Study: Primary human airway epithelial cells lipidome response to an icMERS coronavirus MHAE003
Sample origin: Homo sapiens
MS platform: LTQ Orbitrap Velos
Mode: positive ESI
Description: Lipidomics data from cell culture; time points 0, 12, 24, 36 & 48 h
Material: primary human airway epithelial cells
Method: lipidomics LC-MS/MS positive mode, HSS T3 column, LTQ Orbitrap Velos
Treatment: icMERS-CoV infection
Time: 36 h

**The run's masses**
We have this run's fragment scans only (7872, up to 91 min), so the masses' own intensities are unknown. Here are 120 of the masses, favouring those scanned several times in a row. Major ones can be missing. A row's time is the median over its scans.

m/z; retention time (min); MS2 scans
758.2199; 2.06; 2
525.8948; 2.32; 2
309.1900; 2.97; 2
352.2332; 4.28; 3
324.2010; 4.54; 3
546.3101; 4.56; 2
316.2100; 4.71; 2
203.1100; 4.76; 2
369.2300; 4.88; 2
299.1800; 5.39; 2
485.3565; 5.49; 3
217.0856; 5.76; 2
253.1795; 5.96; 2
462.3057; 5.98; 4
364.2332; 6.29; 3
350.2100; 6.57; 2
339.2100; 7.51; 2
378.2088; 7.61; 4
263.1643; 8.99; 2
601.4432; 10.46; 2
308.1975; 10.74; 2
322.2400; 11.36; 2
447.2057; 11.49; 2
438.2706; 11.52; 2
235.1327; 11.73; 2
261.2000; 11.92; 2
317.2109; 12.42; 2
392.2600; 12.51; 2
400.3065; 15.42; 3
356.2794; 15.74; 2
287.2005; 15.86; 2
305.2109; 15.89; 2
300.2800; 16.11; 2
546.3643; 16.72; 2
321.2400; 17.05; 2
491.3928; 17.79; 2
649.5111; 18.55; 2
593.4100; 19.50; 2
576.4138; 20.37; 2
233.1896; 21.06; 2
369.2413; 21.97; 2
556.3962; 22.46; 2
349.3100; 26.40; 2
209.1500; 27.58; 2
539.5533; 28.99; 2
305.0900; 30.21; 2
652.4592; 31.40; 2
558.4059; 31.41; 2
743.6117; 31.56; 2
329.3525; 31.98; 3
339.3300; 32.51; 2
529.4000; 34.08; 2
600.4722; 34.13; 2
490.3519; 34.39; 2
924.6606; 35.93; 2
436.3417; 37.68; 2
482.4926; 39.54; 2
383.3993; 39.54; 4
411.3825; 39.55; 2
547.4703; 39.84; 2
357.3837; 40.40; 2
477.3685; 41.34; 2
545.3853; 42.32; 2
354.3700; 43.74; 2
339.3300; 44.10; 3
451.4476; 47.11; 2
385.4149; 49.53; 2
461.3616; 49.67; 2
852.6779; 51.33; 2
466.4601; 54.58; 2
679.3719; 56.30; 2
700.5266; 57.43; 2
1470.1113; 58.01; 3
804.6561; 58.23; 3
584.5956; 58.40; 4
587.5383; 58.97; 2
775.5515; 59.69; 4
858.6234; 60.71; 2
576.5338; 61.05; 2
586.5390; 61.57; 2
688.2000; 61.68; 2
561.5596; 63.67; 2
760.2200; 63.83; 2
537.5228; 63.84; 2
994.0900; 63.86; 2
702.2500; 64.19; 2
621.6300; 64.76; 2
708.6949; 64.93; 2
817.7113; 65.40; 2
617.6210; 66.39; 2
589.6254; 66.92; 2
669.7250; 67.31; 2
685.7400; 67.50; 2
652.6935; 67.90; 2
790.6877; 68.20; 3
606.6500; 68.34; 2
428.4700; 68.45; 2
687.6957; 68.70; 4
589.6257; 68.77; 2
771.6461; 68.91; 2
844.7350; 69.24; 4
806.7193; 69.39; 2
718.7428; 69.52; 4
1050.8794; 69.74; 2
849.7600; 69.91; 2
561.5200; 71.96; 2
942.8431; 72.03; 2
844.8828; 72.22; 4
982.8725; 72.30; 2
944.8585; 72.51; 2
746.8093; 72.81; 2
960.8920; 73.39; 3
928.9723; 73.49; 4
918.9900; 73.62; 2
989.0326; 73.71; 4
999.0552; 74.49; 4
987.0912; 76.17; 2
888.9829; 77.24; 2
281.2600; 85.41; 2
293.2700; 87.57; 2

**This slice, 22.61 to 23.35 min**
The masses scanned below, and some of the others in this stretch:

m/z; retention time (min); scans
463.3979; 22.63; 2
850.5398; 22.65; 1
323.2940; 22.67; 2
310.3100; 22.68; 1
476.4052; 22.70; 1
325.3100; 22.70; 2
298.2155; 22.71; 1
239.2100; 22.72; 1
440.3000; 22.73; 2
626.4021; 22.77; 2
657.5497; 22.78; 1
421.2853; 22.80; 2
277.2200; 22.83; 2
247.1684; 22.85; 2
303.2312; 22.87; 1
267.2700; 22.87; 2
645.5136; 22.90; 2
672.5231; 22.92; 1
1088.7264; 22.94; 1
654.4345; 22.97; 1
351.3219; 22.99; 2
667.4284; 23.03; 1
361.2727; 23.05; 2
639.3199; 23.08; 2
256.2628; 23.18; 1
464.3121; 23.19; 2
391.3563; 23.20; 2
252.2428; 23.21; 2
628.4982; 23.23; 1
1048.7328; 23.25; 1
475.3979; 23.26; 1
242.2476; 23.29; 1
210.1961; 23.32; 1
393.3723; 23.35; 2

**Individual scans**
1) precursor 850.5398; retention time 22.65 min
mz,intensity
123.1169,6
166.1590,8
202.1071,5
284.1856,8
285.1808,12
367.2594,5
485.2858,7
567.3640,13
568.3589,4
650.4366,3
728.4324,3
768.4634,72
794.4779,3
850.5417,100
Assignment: Fragments with one fitting formula: 166.1590 C11H20N+, 123.1169 C9H15+.

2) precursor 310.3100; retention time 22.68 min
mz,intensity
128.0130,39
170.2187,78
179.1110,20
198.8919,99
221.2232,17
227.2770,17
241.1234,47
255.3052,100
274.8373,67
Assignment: Tentative composition C20H40NO+. Much of the strong signal is not assigned to this ion.

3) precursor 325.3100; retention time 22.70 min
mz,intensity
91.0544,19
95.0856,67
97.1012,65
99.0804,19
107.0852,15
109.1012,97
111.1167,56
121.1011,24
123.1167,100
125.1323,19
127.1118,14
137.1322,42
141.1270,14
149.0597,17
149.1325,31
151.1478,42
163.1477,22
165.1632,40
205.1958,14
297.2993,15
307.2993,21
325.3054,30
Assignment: Likely formula C21H40O2 ([M+H]+, ion C21H41O2+).
Assigned peaks: m/z 307.2993 C21H39O+; m/z 165.1632 C12H21+; m/z 163.1477 C12H19+; m/z 151.1478 C11H19+; m/z 149.1325 C11H17+; m/z 141.1270 C9H17O+; m/z 137.1322 C10H17+; m/z 127.1118 C8H15O+; m/z 125.1323 C9H17+; m/z 123.1167 C9H15+; m/z 121.1011 C9H13+; m/z 111.1167 C8H15+; m/z 109.1012 C8H13+; m/z 107.0852 C8H11+; m/z 99.0804 C6H11O+; m/z 97.1012 C7H13+; m/z 95.0856 C7H11+; m/z 91.0544 C7H7+

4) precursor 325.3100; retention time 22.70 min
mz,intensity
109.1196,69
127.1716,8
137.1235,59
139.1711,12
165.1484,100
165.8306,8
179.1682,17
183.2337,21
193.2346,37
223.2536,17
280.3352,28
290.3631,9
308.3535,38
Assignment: The ion is C21H41O2+. A better scan would help confirm this. Much of the strong signal is not assigned to this ion.

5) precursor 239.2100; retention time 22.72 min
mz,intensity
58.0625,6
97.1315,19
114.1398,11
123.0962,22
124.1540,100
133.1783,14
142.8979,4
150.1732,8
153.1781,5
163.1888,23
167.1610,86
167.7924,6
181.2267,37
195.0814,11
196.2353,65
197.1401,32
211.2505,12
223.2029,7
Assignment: Tentative composition C14H27N2O+. A better scan would help confirm this. Much of the strong signal is not assigned to this ion.

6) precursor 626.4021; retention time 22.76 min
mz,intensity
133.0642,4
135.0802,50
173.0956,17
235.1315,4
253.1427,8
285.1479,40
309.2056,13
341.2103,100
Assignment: Likely formula C37H52O7 ([M+NH4]+, ion C37H56NO7+). Class: Benzene and substituted derivatives.
Assigned peaks: m/z 341.2103 C22H29O3+; m/z 309.2056 C18H29O4+; m/z 285.1479 C18H21O3+; m/z 253.1427 C14H21O4+; m/z 235.1315 C14H19O3+; m/z 173.0956 C12H13O+; m/z 135.0802 C9H11O+; m/z 133.0642 C9H9O+

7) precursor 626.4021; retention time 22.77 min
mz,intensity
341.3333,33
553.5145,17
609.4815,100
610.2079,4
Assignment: The ion is C37H56NO7+. A better scan would help confirm this. Much of the strong signal is not assigned to this ion.

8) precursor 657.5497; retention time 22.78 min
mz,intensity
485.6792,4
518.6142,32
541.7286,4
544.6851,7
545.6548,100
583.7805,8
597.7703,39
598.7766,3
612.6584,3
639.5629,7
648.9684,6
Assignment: Reads as inorganic or metal-containing ion. A better scan would help confirm this.

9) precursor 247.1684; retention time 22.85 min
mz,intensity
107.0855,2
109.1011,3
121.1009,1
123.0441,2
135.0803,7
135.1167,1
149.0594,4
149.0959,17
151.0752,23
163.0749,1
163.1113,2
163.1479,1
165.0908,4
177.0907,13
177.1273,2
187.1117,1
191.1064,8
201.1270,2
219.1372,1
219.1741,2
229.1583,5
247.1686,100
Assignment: The ion is C16H23O2+.
Assigned peaks: m/z 247.1686 precursor; m/z 229.1583 C16H21O+; m/z 219.1741 C15H23O+; m/z 219.1372 C14H19O2+; m/z 201.1270 C14H17O+; m/z 191.1064 C12H15O2+; m/z 187.1117 C13H15O+; m/z 177.1273 C12H17O+; m/z 177.0907 C11H13O2+; m/z 165.0908 C10H13O2+; m/z 163.1479 C12H19+; m/z 163.1113 C11H15O+; m/z 163.0749 C10H11O2+; m/z 151.0752 C9H11O2+; m/z 149.0959 C10H13O+; m/z 149.0594 C9H9O2+; m/z 135.1167 C10H15+; m/z 135.0803 C9H11O+; m/z 123.0441 C7H7O2+; m/z 121.1009 C9H13+; m/z 109.1011 C8H13+; m/z 107.0855 C8H11+

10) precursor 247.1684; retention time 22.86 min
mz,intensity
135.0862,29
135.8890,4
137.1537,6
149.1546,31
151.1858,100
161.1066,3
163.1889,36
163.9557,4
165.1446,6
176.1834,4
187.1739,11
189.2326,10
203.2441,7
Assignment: The ion is C16H23O2+. A better scan would help confirm this. Much of the strong signal is not assigned to this ion.

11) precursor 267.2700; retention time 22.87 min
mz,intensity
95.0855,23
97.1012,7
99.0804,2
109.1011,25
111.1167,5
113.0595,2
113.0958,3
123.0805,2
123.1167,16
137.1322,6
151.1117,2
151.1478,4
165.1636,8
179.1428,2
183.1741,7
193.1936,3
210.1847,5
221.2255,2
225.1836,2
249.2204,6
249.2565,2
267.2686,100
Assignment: Likely formula C18H34O ([M+H]+, ion C18H35O+).
Assigned peaks: m/z 267.2686 precursor; m/z 249.2565 C18H33+; m/z 221.2255 C16H29+; m/z 183.1741 C12H23O+; m/z 165.1636 C12H21+; m/z 151.1478 C11H19+; m/z 137.1322 C10H17+; m/z 123.1167 C9H15+; m/z 113.0958 C7H13O+; m/z 111.1167 C8H15+; m/z 109.1011 C8H13+; m/z 99.0804 C6H11O+; m/z 97.1012 C7H13+; m/z 95.0855 C7H11+

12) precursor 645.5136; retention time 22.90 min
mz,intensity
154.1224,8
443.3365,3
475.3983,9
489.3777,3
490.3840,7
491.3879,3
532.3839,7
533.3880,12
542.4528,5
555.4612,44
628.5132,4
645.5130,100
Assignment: Reads as inorganic or metal-containing ion. A better scan would help confirm this.

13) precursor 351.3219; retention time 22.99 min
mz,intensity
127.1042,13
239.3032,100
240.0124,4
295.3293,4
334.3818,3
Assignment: Tentative composition C19H39N6+. A better scan would help confirm this.

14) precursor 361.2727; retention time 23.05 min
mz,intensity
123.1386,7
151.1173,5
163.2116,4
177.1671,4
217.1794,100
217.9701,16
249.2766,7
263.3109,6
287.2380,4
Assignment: Tentative composition C23H37O3+.
Assigned peaks: m/z 217.1794 C12H25O3+
Ranked candidates for C23H36O3 [M+H]+: 0.16 CCC(=O)OC1CCC2C3CCC4(C)CC(=O)CCC4(C)C3CCC12C; 0.11 Drostanolone propionate, CCC(=O)OC1CCC2C3CCC4CC(=O)C(C)CC4(C)C3CCC12C; 0.09 CCC(=O)OC1CCC2C3CC(C)C4CC(=O)CCC4(C)C3CCC12C; 0.64 something else

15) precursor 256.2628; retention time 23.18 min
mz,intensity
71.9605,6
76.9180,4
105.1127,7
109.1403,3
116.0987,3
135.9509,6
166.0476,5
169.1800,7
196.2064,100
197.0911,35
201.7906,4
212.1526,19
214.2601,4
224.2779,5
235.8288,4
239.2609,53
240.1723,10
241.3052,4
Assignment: Tentative composition C16H34NO+.
Assigned peaks: m/z 196.2064 C13H26N+

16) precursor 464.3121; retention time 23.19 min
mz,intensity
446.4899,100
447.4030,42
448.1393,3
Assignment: The ion is C23H47NO6P+. A better scan would help confirm this. Much of the strong signal is not assigned to this ion.

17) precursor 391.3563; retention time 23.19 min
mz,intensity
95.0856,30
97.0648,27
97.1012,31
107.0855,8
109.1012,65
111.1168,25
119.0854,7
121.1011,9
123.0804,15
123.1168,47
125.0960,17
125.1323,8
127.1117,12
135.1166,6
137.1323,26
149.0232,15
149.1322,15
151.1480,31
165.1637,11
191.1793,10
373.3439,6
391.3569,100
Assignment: Precursor ion composition C26H47O2+; no structure assigned.
Assigned peaks: m/z 391.3569 precursor; m/z 373.3439 C26H45O+; m/z 191.1793 C14H23+; m/z 165.1637 C12H21+; m/z 151.1480 C11H19+; m/z 149.1322 C11H17+; m/z 137.1323 C10H17+; m/z 135.1166 C10H15+; m/z 127.1117 C8H15O+; m/z 125.1323 C9H17+; m/z 125.0960 C8H13O+; m/z 123.1168 C9H15+; m/z 123.0804 C8H11O+; m/z 121.1011 C9H13+; m/z 119.0854 C9H11+; m/z 111.1168 C8H15+; m/z 109.1012 C8H13+; m/z 107.0855 C8H11+; m/z 97.1012 C7H13+; m/z 97.0648 C6H9O+; m/z 95.0856 C7H11+

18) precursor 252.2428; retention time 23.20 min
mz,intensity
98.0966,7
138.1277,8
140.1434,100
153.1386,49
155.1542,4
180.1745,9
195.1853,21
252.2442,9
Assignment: Likely formula C15H29N3 ([M+H]+, ion C15H30N3+).
Assigned peaks: m/z 252.2442 precursor; m/z 195.1853 C12H23N2+; m/z 180.1745 C12H22N+; m/z 153.1386 C9H17N2+; m/z 140.1434 C9H18N+; m/z 138.1277 C9H16N+; m/z 98.0966 C6H12N+

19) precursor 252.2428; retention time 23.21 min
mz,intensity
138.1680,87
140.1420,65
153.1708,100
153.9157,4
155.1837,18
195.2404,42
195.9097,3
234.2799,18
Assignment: The ion is C15H30N3+. A better scan would help confirm this. Much of the strong signal is not assigned to this ion.

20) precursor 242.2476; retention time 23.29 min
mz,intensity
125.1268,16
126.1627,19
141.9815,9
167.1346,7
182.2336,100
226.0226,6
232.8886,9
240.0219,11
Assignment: Tentative composition C15H32NO+. A better scan would help confirm this. Much of the strong signal is not assigned to this ion.

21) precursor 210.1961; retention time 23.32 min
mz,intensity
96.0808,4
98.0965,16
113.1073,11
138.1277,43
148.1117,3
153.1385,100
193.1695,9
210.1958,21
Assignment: Likely formula C12H23N3 ([M+H]+, ion C12H24N3+).
Assigned peaks: m/z 210.1958 precursor; m/z 193.1695 C12H21N2+; m/z 153.1385 C9H17N2+; m/z 138.1277 C9H16N+; m/z 113.1073 C6H13N2+; m/z 98.0965 C6H12N+; m/z 96.0808 C6H10N+

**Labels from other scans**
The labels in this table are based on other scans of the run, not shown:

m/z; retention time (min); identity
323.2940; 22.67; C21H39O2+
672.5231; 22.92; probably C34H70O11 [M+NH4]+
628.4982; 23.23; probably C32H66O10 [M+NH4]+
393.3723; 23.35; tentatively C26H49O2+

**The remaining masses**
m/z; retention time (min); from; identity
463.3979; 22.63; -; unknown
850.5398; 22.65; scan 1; unknown
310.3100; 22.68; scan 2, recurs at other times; tentatively C20H40NO+ (the spectrum may be mixed) (perhaps background, or a peak's tail)
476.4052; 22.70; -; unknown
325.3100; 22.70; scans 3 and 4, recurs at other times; probably C21H40O2 [M+H]+ (perhaps background, or a peak's tail)
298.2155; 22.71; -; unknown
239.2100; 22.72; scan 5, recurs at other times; tentatively C14H27N2O+ (the spectrum may be mixed) (perhaps background, or a peak's tail)
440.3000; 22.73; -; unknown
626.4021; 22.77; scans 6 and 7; probably C37H52O7 [M+NH4]+
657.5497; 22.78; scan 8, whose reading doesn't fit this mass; unknown
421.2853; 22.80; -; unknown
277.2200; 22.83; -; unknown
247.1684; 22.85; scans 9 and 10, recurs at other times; C16H23O2+ (perhaps background, or a peak's tail)
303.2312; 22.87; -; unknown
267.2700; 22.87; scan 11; probably C18H34O [M+H]+
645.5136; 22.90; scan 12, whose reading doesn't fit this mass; unknown
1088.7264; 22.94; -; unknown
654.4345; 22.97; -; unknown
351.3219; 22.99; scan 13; tentatively C19H39N6+
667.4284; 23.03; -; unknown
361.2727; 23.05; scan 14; tentatively C23H37O3+
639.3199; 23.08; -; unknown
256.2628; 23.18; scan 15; tentatively C16H34NO+
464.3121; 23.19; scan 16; probably C23H47NO6P+ (the spectrum may be mixed)
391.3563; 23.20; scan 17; C26H47O2+
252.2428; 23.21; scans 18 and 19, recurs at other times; probably C15H29N3 [M+H]+ (perhaps background, or a peak's tail)
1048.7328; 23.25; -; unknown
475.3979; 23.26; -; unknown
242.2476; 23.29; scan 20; tentatively C15H32NO+ (the spectrum may be mixed)
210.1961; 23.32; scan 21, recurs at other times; probably C12H23N3 [M+H]+ (perhaps background, or a peak's tail)